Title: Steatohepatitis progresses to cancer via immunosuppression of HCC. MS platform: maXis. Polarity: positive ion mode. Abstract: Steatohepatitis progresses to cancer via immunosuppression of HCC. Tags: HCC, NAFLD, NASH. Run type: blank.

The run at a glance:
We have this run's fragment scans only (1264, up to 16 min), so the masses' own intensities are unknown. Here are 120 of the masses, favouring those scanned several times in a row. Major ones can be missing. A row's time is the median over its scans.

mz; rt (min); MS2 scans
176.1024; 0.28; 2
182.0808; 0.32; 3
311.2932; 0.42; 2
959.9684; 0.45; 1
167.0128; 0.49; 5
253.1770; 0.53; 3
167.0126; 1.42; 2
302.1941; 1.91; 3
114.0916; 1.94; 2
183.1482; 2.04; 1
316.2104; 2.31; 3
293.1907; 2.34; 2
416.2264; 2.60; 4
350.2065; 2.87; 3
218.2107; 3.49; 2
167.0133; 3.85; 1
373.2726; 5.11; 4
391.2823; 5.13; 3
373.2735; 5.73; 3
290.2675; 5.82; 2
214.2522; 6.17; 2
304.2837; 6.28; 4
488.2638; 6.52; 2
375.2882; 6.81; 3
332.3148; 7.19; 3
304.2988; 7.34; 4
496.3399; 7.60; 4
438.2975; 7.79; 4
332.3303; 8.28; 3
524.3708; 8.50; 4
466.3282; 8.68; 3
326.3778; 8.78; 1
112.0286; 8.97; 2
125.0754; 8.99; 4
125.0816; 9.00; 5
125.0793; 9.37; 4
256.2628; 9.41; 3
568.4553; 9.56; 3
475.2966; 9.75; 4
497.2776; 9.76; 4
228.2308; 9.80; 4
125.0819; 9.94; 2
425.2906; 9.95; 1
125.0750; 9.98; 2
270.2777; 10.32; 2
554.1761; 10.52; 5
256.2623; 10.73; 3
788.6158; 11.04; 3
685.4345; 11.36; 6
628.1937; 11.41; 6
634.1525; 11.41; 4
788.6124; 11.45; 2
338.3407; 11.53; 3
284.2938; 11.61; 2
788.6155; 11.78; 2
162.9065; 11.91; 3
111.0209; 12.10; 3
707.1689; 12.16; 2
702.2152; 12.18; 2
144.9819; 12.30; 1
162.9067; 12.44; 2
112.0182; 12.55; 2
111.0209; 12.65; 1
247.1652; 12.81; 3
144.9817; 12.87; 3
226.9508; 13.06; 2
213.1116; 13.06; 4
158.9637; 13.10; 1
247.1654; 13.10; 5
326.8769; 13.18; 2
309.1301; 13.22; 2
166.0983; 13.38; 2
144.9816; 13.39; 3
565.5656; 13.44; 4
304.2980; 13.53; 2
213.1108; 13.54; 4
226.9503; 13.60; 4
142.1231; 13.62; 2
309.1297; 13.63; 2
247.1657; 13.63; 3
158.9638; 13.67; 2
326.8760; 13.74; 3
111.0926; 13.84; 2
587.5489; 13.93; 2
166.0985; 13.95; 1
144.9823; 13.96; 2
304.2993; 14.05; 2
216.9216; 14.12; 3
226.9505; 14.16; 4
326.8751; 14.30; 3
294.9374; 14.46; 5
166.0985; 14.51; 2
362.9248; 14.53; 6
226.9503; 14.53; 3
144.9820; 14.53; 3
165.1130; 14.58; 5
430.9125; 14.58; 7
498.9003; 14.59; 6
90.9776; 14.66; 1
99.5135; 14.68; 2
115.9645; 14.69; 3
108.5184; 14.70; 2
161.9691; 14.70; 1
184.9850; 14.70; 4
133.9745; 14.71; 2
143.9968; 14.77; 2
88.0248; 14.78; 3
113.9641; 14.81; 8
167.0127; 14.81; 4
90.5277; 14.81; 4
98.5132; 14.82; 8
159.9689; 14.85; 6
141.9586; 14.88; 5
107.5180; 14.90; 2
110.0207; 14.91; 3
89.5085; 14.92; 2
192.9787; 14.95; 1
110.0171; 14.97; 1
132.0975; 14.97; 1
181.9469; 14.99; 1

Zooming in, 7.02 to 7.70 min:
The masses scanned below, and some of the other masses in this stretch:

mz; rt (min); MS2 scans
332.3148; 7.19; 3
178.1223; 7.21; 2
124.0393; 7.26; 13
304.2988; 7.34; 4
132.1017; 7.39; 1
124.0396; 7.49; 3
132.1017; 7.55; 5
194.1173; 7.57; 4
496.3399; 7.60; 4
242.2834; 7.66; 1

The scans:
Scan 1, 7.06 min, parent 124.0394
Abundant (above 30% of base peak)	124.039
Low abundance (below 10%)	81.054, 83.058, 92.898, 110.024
Ion formula C6H6NO2+; adduct and structure open. A better scan would help confirm this.

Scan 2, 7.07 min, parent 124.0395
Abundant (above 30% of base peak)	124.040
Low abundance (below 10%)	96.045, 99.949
Likely nicotinic acid, O=C(O)c1cccnc1 (C6H5NO2, [M+H]+). Class: Pyridines and derivatives. A better scan would help confirm this.
Peaks: m/z 96.045 C5H6NO+ (CO lost) | m/z 124.040 C6H6NO2+ precursor
Ranked candidates for C6H5NO2 [M+H]+: nicotinic acid, O=C(O)c1cccnc1 (76%) | Isonicotinic acid, O=C(O)c1ccncc1 (5%) | not listed (19%)

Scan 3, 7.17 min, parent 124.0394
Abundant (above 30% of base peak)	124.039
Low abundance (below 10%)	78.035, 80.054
[M+H]+ of C6H5NO2; a weak lead is nicotinic acid, O=C(O)c1cccnc1 or something close to it. Class: Pyridines and derivatives.
Peaks: m/z 78.035 C5H4N+ (CH2O2 lost) | m/z 124.039 C6H6NO2+ precursor
Ranked candidates for C6H5NO2 [M+H]+: nicotinic acid, O=C(O)c1cccnc1 (44%) | not listed (56%)

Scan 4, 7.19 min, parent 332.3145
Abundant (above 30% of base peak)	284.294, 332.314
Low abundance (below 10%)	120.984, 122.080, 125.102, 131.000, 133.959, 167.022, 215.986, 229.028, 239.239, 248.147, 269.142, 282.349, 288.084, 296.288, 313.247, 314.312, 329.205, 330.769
Tentative composition C19H42NO3+. A better scan would help confirm this.

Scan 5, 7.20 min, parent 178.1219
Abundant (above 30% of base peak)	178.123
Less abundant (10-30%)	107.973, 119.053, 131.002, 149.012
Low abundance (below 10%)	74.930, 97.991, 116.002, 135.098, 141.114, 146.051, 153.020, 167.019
Tentative composition C11H16NO+. A better scan would help confirm this.

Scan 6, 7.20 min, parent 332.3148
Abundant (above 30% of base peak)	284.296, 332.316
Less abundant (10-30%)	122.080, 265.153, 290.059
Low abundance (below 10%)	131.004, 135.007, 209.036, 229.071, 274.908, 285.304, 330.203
Tentative composition C19H42NO3+. A better scan would help confirm this.

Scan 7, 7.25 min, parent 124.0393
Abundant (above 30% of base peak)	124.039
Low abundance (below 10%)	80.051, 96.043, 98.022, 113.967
Tentative composition C6H6NO2+.

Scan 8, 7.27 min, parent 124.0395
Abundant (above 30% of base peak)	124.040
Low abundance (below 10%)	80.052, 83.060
Ion formula C6H6NO2+; adduct and structure open. A better scan would help confirm this.

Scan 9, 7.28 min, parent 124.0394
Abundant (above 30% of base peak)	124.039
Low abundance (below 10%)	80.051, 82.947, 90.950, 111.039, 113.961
Ion formula C6H6NO2+; adduct and structure open. A better scan would help confirm this.

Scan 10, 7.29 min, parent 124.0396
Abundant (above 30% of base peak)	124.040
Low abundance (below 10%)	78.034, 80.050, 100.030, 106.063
Ion C6H6NO2+, likely [M+H]+ of C6H5NO2; structure open.

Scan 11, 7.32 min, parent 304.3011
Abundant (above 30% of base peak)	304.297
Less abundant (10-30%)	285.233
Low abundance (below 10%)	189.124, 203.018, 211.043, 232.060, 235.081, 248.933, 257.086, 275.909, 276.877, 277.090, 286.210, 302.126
Tentative composition C21H38N+. A better scan would help confirm this.

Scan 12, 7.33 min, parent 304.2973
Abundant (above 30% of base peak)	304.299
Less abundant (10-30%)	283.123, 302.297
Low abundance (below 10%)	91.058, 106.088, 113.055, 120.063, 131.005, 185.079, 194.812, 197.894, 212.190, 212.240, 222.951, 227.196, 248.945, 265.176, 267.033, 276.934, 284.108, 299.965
Ion formula C21H38N+; adduct and structure open. A better scan would help confirm this.

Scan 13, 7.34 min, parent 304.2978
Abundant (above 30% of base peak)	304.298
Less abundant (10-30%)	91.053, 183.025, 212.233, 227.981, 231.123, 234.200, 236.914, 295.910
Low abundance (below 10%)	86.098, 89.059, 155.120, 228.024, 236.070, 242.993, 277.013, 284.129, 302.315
[M]+ of C21H38N; a weak lead is Benzododecinium, CCCCCCCCCCCC[N+](C)(C)Cc1ccccc1 or something close to it.

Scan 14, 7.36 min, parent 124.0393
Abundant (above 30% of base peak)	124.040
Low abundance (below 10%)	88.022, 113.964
Tentative composition C6H6NO2+. A better scan would help confirm this.

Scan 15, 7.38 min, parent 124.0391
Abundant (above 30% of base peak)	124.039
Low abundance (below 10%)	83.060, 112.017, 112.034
Tentative composition C6H6NO2+. A better scan would help confirm this.

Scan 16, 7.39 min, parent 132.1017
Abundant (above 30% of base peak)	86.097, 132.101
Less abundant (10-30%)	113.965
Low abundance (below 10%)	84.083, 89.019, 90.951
Ion C6H14NO2+, likely [M+H]+ of C6H13NO2; structure open. Class: Carboxylic acids and derivatives.
Peaks: m/z 86.097 C5H12N+ (CH2O2 lost) | m/z 132.101 C6H14NO2+ precursor
Ranked candidates for C6H13NO2 [M+H]+: Isoleucine, CCC(C)C(N)C(=O)O (26%) | Leucine, CC(C)CC(N)C(=O)O (5%) | not listed (69%)

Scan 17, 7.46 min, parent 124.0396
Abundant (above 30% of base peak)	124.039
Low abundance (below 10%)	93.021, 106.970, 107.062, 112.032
Tentative composition C6H6NO2+. A better scan would help confirm this.

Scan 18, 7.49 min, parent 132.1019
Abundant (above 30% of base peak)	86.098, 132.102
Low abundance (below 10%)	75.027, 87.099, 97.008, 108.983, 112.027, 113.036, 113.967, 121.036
Ion formula C6H14NO2+; adduct and structure open. A better scan would help confirm this.

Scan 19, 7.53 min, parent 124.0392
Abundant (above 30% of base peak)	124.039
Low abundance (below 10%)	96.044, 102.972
Ion formula C6H6NO2+; adduct and structure open. A better scan would help confirm this.

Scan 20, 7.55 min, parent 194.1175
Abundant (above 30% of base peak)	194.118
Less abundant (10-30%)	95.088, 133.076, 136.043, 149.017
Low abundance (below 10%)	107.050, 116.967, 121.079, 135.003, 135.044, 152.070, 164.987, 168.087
Ion C11H16NO2+, likely [M+H]+ of C11H15NO2; structure open.

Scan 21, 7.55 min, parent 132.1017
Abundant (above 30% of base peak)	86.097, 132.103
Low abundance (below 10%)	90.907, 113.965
[M+H]+ of C6H13NO2; a weak lead is Leucine, CC(C)CC(N)C(=O)O or something close to it. Class: Carboxylic acids and derivatives.
Peaks: m/z 86.097 C5H12N+ (CH2O2 lost) | m/z 132.103 C6H14NO2+ precursor

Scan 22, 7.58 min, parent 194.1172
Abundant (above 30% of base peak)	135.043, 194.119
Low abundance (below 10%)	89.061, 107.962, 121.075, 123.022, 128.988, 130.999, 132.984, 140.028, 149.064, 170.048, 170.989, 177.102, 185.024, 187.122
Tentative composition C11H16NO2+.

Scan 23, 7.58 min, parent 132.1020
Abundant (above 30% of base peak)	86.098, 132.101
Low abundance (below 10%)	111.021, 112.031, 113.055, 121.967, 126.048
Ion C6H14NO2+, likely [M+H]+ of C6H13NO2; structure open. A better scan would help confirm this.
Peaks: m/z 86.098 C5H12N+ (CH2O2 lost) | m/z 132.101 C6H14NO2+ precursor
Ranked candidates for C6H13NO2 [M+H]+: Isoleucine, CCC(C)C(N)C(=O)O (23%) | Leucine, CC(C)CC(N)C(=O)O (5%) | not listed (72%)

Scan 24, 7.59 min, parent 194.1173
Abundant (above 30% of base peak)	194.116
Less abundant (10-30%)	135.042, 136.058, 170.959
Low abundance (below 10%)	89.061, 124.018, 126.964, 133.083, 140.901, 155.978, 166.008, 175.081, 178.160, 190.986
Ion formula C11H16NO2+; adduct and structure open. A better scan would help confirm this.

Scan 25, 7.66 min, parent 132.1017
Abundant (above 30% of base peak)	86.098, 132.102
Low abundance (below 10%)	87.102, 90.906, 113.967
Ion C6H14NO2+, likely [M+H]+ of C6H13NO2; structure open.
Peaks: m/z 86.098 C5H12N+ (CH2O2 lost) | m/z 132.102 C6H14NO2+ precursor
Ranked candidates for C6H13NO2 [M+H]+: 2-(propylamino)propanoic acid, CCCNC(C)C(=O)O (7%) | Leucine, CC(C)CC(N)C(=O)O (7%) | not listed (86%)

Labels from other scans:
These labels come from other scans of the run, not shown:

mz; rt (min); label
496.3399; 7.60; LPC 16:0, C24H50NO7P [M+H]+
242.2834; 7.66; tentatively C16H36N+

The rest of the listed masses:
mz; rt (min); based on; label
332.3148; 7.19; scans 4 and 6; tentatively C19H42NO3+
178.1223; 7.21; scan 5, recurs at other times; tentatively C11H16NO+ (perhaps background, or a peak's tail)
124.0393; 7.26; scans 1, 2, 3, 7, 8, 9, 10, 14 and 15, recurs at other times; likely nicotinic acid, C6H5NO2 [M+H]+ (perhaps background, or a peak's tail)
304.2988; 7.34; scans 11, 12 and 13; tentatively Benzododecinium or an isomer, C21H38N [M]+, usually a lab contaminant
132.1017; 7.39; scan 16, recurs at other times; probably C6H13NO2 [M+H]+ (perhaps background, or a peak's tail)
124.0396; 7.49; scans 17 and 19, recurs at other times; tentatively C6H6NO2+ (perhaps background, or a peak's tail)
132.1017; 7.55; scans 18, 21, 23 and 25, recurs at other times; tentatively Leucine or an isomer, C6H13NO2 [M+H]+ (perhaps background, or a peak's tail)
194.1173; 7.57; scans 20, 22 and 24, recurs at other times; probably C11H15NO2 [M+H]+ (perhaps background, or a peak's tail)